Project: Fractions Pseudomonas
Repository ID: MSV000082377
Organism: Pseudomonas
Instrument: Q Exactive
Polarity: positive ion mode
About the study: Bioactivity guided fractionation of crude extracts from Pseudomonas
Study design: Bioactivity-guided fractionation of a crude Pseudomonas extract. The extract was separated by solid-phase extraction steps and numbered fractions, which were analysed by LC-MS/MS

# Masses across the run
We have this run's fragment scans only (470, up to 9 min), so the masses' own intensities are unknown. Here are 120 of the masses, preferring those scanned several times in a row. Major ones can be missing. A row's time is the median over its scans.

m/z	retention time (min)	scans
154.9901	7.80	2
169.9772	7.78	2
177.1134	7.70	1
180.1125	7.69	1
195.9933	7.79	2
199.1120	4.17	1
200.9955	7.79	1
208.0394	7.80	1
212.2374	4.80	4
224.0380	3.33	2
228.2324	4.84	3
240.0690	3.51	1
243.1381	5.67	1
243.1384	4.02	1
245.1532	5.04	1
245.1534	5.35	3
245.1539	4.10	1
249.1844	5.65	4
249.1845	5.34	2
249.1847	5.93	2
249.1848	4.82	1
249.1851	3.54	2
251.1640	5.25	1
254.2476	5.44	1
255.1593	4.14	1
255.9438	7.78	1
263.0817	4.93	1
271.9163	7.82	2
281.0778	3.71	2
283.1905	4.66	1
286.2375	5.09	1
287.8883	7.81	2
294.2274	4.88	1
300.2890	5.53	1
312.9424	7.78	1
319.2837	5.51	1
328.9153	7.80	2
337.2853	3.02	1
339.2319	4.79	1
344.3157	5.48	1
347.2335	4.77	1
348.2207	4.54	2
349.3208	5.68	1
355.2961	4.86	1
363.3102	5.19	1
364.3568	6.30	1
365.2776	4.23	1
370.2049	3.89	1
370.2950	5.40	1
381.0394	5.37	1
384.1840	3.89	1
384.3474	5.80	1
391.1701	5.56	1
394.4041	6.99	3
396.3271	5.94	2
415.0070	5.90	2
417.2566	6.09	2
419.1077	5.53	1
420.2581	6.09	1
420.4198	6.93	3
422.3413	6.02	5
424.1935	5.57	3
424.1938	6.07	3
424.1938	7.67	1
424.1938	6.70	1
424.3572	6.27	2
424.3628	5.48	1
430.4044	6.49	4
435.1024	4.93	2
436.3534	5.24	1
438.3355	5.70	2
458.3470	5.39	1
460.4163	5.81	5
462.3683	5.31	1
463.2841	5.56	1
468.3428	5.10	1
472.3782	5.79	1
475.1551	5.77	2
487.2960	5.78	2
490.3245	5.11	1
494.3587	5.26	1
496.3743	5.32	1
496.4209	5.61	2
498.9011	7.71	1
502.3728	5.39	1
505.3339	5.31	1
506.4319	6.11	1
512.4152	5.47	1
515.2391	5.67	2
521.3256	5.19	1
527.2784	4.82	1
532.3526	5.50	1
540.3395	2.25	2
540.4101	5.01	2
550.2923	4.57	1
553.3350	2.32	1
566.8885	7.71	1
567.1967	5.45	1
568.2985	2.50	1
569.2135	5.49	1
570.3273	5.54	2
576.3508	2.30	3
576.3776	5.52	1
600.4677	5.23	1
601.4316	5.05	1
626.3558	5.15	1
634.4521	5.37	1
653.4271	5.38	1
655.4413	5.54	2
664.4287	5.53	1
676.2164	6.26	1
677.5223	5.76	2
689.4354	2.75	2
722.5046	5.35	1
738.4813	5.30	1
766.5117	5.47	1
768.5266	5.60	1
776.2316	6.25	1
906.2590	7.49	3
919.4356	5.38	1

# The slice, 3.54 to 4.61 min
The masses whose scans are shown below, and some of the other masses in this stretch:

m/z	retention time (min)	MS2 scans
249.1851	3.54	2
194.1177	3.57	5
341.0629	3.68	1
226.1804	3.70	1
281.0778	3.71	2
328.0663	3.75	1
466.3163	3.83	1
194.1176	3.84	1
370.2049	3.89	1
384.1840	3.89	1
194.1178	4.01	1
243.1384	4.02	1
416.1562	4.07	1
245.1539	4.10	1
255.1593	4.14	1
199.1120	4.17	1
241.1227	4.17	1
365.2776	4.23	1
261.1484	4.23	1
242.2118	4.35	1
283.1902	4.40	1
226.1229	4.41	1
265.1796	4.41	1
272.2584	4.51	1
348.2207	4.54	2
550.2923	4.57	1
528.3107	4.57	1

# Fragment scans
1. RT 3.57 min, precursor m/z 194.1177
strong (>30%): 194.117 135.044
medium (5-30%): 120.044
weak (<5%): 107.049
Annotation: The ion is C11H16NO2+.
Assigned peaks:
  194.117: precursor
  135.044: C8H7O2+ (C3H9N lost)
  120.044: C7H6NO+ (C4H10O lost)
  107.049: C7H7O+ (C4H9NO lost)

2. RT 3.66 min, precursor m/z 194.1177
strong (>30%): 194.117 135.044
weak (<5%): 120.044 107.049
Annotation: The ion is C11H16NO2+.
Assigned peaks:
  194.117: precursor
  135.044: C8H7O2+ (C3H9N lost)
  120.044: C7H6NO+ (C4H10O lost)
  107.049: C7H7O+ (C4H9NO lost)

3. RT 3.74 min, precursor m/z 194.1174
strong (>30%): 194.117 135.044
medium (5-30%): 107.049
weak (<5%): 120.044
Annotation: The ion is C11H16NO2+.
Assigned peaks:
  194.117: precursor
  135.044: C8H7O2+ (C3H9N lost)
  120.044: C7H6NO+ (C4H10O lost)
  107.049: C7H7O+ (C4H9NO lost)

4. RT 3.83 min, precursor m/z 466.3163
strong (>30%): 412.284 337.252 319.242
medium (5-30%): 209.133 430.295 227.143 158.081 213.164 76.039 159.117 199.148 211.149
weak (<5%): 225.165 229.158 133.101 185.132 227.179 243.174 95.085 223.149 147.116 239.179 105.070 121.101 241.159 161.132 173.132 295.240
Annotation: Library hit: glycocholic acid; C26H43NO6; [M+H]+; C1CC(O)CC2CC(O)C3C(CC(O)C4(C)C(C(C)CCC(O)=NCC(=O)O)CCC34)C12C. Belongs to Steroids and steroid derivatives.
Assigned peaks:
  430.295: C26H40NO4+ (2 H2O lost)
  412.284: C26H38NO3+ (3 H2O lost)
  337.252: C24H33O+
  319.242: C24H31+
  243.174: C17H23O+
  241.159: C17H21O+
  227.179: C17H23+
  227.143: C16H19O+
  223.149: C17H19+
  213.164: C16H21+
  211.149: C16H19+
  209.133: C16H17+
  199.148: C15H19+
  185.132: C14H17+
  173.132: C13H17+
  161.132: C12H17+
  159.117: C12H15+
  158.081: C7H12NO3+ (piece *C(C)CCC(O)=NCC(=O)O)
  147.116: C11H15+
  133.101: C10H13+
  121.101: C9H13+
  105.070: C8H9+
  95.085: C7H11+
  76.039: C2H6NO2+

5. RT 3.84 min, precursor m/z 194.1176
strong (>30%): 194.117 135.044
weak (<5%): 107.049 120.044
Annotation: The ion is C11H16NO2+.
Assigned peaks:
  194.117: precursor
  135.044: C8H7O2+ (C3H9N lost)
  120.044: C7H6NO+ (C4H10O lost)
  107.049: C7H7O+ (C4H9NO lost)

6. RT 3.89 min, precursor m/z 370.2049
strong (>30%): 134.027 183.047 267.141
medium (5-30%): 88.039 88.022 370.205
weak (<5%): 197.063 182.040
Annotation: Likely formula C19H31NO4S ([M+H]+, ion C19H32NO4S+). Likely class: Carboxylic acids and derivatives.
Assigned peaks:
  370.205: precursor
  267.141: C15H23O2S+ (C4H9NO2 lost)
  183.047: C9H11O2S+ (C10H21NO2 lost)
  134.027: C4H8NO2S+
  88.039: C3H6NO2+
  88.022: C3H6NS+

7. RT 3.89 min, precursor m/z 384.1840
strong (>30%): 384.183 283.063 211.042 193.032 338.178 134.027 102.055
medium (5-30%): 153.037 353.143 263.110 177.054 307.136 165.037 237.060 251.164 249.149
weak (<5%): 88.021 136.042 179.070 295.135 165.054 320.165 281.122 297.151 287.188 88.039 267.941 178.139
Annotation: Best ion formula, uncertain: C19H30NO5S+.
Assigned peaks:
  384.183: precursor
  353.143: C18H25O5S+ (CH5N lost)
  338.178: C18H28NO3S+ (CH2O2 lost)
  307.136: C17H23O3S+ (C2H7NO2 lost)
  295.135: C16H23O3S+ (C3H7NO2 lost)
  283.063: C13H15O5S+ (C6H15N lost)
  263.110: C15H19O2S+ (C4H11NO3 lost)
  251.164: C15H23O3+ (C4H7NO2S lost)
  249.149: C15H21O3+ (C4H9NO2S lost)
  211.042: C10H11O3S+ (C9H19NO2 lost)
  193.032: C10H9O2S+ (C9H21NO3 lost)
  179.070: C10H11O3+
  177.054: C10H9O3+
  165.037: C9H9OS+
  153.037: C8H9OS+
  136.042: C4H10NO2S+
  134.027: C4H8NO2S+
  102.055: C4H8NO2+
  88.021: C3H6NS+

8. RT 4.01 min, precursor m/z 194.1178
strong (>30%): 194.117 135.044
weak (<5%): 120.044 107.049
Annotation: The ion is C11H16NO2+.
Assigned peaks:
  194.117: precursor
  135.044: C8H7O2+ (C3H9N lost)
  120.044: C7H6NO+ (C4H10O lost)
  107.049: C7H7O+ (C4H9NO lost)

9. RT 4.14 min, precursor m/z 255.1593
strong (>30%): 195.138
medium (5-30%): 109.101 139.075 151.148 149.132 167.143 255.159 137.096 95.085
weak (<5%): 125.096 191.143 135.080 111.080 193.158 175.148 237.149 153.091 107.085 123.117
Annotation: The ion is C14H23O4+.
Assigned peaks:
  255.159: precursor
  195.138: C12H19O2+ (C2H4O2 lost)
  191.143: C13H19O+ (CH2O2 + H2O lost)
  167.143: C11H19O+ (C3H4O3 lost)
  151.148: C11H19+ (C3H4O4 lost)
  149.132: C11H17+ (C3H6O4 lost)
  139.075: C8H11O2+ (C6H12O2 lost)
  137.096: C9H13O+ (C5H10O3 lost)
  135.080: C9H11O+ (C5H12O3 lost)
  125.096: C8H13O+ (C6H10O3 lost)
  109.101: C8H13+ (C6H10O4 lost)
  95.085: C7H11+ (C7H12O4 lost)

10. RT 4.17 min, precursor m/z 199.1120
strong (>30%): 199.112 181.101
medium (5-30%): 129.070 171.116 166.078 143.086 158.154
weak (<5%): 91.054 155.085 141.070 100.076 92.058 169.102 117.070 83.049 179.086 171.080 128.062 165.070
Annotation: The ion is C14H15O+.
Assigned peaks:
  199.112: precursor
  181.101: C14H13+ (H2O lost)
  171.116: C13H15+ (CO lost)
  166.078: C13H10+•
  155.085: C12H11+ (C2H4O lost)
  143.086: C11H11+ (C3H4O lost)
  141.070: C11H9+ (C3H6O lost)
  129.070: C10H9+ (C4H6O lost)
  91.054: C7H7+ (C7H8O lost)

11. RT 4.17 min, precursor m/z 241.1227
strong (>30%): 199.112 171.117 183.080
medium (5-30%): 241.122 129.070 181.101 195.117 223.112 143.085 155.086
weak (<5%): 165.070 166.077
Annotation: The ion is C16H17O2+.
Assigned peaks:
  241.122: precursor
  223.112: C16H15O+ (H2O lost)
  199.112: C14H15O+ (C2H2O lost)
  195.117: C15H15+ (CH2O2 lost)
  183.080: C13H11O+ (C3H6O lost)
  181.101: C14H13+ (C2H4O2 lost)
  171.117: C13H15+ (C3H2O2 lost)
  155.086: C12H11+ (C4H6O2 lost)
  143.085: C11H11+ (C5H6O2 lost)
  129.070: C10H9+ (C6H8O2 lost)

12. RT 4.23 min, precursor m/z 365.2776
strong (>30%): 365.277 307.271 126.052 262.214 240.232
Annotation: [M+Na]+ of C19H38N2O3: Lauramidopropyl betaine, CCCCCCCCCCCC(=O)NCCC[N+](C)(C)CC(=O)[O-], or an isomer much like it. Likely class: Carboxylic acids and derivatives.
Assigned peaks:
  365.277: precursor
  307.271: C17H36N2NaO+ (C2H2O2 lost)
  262.214: C15H29NNaO+ (C4H9NO2 lost)
  240.232: C15H30NO+ (C4H8NNaO2 lost)
  126.052: C4H9NNaO2+

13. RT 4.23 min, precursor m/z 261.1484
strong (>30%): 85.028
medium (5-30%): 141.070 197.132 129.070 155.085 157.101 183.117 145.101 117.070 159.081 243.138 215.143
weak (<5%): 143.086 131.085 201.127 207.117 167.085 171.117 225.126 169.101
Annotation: The ion is C16H21O3+.
Assigned peaks:
  243.138: C16H19O2+ (H2O lost)
  215.143: C15H19O+ (CH2O2 lost)
  197.132: C15H17+ (CH2O2 + H2O lost)
  183.117: C14H15+ (C2H6O3 lost)
  159.081: C11H11O+ (C5H10O2 lost)
  157.101: C12H13+ (C4H8O3 lost)
  155.085: C12H11+ (C4H10O3 lost)
  145.101: C11H13+ (C5H8O3 lost)
  143.086: C11H11+ (C5H10O3 lost)
  141.070: C11H9+ (C5H12O3 lost)
  131.085: C10H11+ (C6H10O3 lost)
  129.070: C10H9+ (C6H12O3 lost)
  117.070: C9H9+ (C7H12O3 lost)
  85.028: C4H5O2+ (C12H16O lost)

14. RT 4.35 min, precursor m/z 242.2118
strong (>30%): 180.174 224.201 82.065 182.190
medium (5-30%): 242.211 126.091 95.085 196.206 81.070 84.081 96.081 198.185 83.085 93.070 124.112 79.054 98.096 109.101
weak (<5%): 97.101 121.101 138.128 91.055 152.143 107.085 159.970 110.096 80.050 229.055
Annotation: The ion is C14H28NO2+.
Assigned peaks:
  242.211: precursor
  224.201: C14H26NO+ (H2O lost)
  198.185: C12H24NO+ (C2H4O lost)
  196.206: C13H26N+ (CH2O2 lost)
  182.190: C12H24N+ (C2H4O2 lost)
  180.174: C12H22N+ (C2H6O2 lost)
  126.091: C7H12NO+ (C7H16O lost)
  124.112: C8H14N+ (C6H14O2 lost)
  109.101: C8H13+ (C6H15NO2 lost)
  98.096: C6H12N+ (C8H16O2 lost)
  97.101: C7H13+ (C7H15NO2 lost)
  96.081: C6H10N+ (C8H18O2 lost)
  95.085: C7H11+ (C7H17NO2 lost)
  93.070: C7H9+
  84.081: C5H10N+ (C9H18O2 lost)
  83.085: C6H11+ (C8H17NO2 lost)
  82.065: C5H8N+ (C9H20O2 lost)
  81.070: C6H9+ (C8H19NO2 lost)
  79.054: C6H7+

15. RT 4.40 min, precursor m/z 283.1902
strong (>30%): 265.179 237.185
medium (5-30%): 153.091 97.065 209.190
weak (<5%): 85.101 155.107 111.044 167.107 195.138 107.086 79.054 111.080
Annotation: Likely formula C16H26O4 ([M+H]+, ion C16H27O4+).
Assigned peaks:
  265.179: C16H25O3+ (H2O lost)
  237.185: C15H25O2+ (CH2O2 lost)
  209.190: C14H25O+ (C2H2O3 lost)
  155.107: C9H15O2+ (C7H12O2 lost)
  153.091: C9H13O2+ (C7H14O2 lost)
  97.065: C6H9O+ (C10H18O3 lost)
  85.101: C6H13+ (C10H14O4 lost)

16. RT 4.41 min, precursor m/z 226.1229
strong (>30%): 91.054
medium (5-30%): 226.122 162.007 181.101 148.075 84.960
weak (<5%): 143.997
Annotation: The ion is C15H16NO+.
Assigned peaks:
  226.122: precursor
  181.101: C14H13+ (CH3NO lost)
  148.075: C9H10NO+ (C6H6 lost)
  91.054: C7H7+ (C8H9NO lost)

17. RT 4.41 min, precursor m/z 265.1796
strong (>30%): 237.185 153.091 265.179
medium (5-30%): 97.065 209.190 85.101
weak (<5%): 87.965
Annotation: Elutes with scan 15, and together they fit one molecule, C16H26O4, as [M+H]+ there and [M+H-H2O]+ here. The ion is then C16H25O3+.
Assigned peaks:
  265.179: precursor
  237.185: C15H25O2+ (CO lost)
  209.190: C14H25O+ (C2O2 lost)
  153.091: C9H13O2+ (C7H12O lost)
  97.065: C6H9O+ (C10H16O2 lost)
  85.101: C6H13+ (C10H12O3 lost)

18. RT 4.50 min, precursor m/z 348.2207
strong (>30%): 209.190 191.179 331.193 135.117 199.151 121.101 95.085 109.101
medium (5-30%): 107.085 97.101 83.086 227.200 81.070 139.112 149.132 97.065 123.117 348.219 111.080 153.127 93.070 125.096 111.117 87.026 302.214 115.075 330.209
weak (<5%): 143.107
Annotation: Likely formula C17H33NO4S ([M+H]+, ion C17H34NO4S+).
Assigned peaks:
  348.219: precursor
  331.193: C17H31O4S+ (NH3 lost)
  330.209: C17H32NO3S+ (H2O lost)
  302.214: C16H32NO2S+ (CH2O2 lost)
  227.200: C14H27O2+ (C3H7NO2S lost)
  209.190: C14H25O+ (C3H9NO3S lost)
  199.151: C12H23S+ (C5H11NO4 lost)
  191.179: C14H23+
  153.127: C10H17O+ (C7H17NO3S lost)
  149.132: C11H17+
  143.107: C8H15O2+
  139.112: C9H15O+
  135.117: C10H15+
  125.096: C8H13O+
  123.117: C9H15+
  121.101: C9H13+
  115.075: C6H11O2+
  111.117: C8H15+
  111.080: C7H11O+
  109.101: C8H13+
  107.085: C8H11+
  97.101: C7H13+
  97.065: C6H9O+
  95.085: C7H11+
  93.070: C7H9+
  87.026: C4H7S+
  83.086: C6H11+
  81.070: C6H9+
Structure candidates for C17H33NO4S [M+H]+, most likely first:
  CCCCCCCCCCCC(CC(=O)O)SCC(N)C(=O)O (in silico) (0.19)
  not listed (0.81)

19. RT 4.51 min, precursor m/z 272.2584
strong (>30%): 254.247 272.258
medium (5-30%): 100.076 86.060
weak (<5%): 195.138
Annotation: Likely formula C16H33NO2 ([M+H]+, ion C16H34NO2+).
Assigned peaks:
  272.258: precursor
  254.247: C16H32NO+ (H2O lost)
  100.076: C5H10NO+ (C11H24O lost)
  86.060: C4H8NO+ (C12H26O lost)
Structure candidates for C16H33NO2 [M+H]+, most likely first:
  CCCCCCCCCCCCN1CCOC(O)C1 (in silico) (0.11)
  not listed (0.89)

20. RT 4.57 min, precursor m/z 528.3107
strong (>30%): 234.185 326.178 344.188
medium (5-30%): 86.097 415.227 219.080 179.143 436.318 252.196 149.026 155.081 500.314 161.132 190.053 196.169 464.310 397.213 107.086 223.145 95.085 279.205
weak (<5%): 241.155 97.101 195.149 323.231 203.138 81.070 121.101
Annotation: Ranked ion formulas (unconfirmed): C26H46N3O6S+ 0.15. Low-mass fragments fit 161.132 C12H17+, 155.081 C7H11N2O2+, 107.086 C8H11+, 95.085 C7H11+, 86.097 C5H12N+. Possible markers: 86.097 (leucine or isoleucine immonium).

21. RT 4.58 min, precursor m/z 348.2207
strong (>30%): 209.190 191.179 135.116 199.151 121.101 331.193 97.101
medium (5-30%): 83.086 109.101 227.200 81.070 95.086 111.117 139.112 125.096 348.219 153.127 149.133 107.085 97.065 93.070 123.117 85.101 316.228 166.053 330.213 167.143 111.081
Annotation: The ion is C17H34NO4S+.
Assigned peaks:
  348.219: precursor
  331.193: C17H31O4S+ (NH3 lost)
  227.200: C14H27O2+ (C3H7NO2S lost)
  209.190: C14H25O+ (C3H9NO3S lost)
  199.151: C12H23S+ (C5H11NO4 lost)
  191.179: C14H23+
  167.143: C11H19O+ (C6H15NO3S lost)
  166.053: C5H12NO3S+ (C12H22O lost)
  153.127: C10H17O+ (C7H17NO3S lost)
  149.133: C11H17+
  139.112: C9H15O+
  135.116: C10H15+
  125.096: C8H13O+
  123.117: C9H15+
  121.101: C9H13+
  111.117: C8H15+
  111.081: C7H11O+
  109.101: C8H13+
  107.085: C8H11+
  97.101: C7H13+
  97.065: C6H9O+
  95.086: C7H11+
  93.070: C7H9+
  85.101: C6H13+
  83.086: C6H11+
  81.070: C6H9+

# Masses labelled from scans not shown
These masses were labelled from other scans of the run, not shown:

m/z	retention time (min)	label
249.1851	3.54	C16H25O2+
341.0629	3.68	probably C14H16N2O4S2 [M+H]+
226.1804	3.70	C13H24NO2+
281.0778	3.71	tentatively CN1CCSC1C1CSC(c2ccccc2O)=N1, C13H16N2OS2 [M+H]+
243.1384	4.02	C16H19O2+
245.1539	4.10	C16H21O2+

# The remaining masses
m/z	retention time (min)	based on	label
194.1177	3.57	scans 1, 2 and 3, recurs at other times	C11H16NO2+ (perhaps background, or a peak's tail)
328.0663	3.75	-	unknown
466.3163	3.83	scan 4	putatively glycocholic acid, C26H43NO6 [M+H]+
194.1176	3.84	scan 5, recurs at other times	C11H16NO2+ (perhaps background, or a peak's tail)
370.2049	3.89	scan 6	probably C19H31NO4S [M+H]+
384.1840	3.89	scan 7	tentatively C19H30NO5S+
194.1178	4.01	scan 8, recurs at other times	C11H16NO2+ (perhaps background, or a peak's tail)
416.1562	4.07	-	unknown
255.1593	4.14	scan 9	C14H23O4+
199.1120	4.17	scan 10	C14H15O+
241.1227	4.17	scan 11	C16H17O2+
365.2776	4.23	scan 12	Lauramidopropyl betaine or an isomer, C19H38N2O3 [M+Na]+, usually a lab contaminant
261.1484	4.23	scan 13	C16H21O3+
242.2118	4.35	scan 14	C14H28NO2+
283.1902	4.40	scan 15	probably C16H26O4 [M+H]+
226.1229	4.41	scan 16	C15H16NO+
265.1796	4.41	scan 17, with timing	probably [M+H-H2O]+ of the molecule that gives 283.1902 (C16H26O4)
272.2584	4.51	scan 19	probably C16H33NO2 [M+H]+
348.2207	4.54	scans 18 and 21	probably C17H33NO4S [M+H]+
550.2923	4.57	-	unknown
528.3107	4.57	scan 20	unknown

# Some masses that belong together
- At 4.40 min, 2 masses probably come from one molecule, C16H26O4: 283.1902 [M+H]+ and 265.1796 [M+H-H2O]+.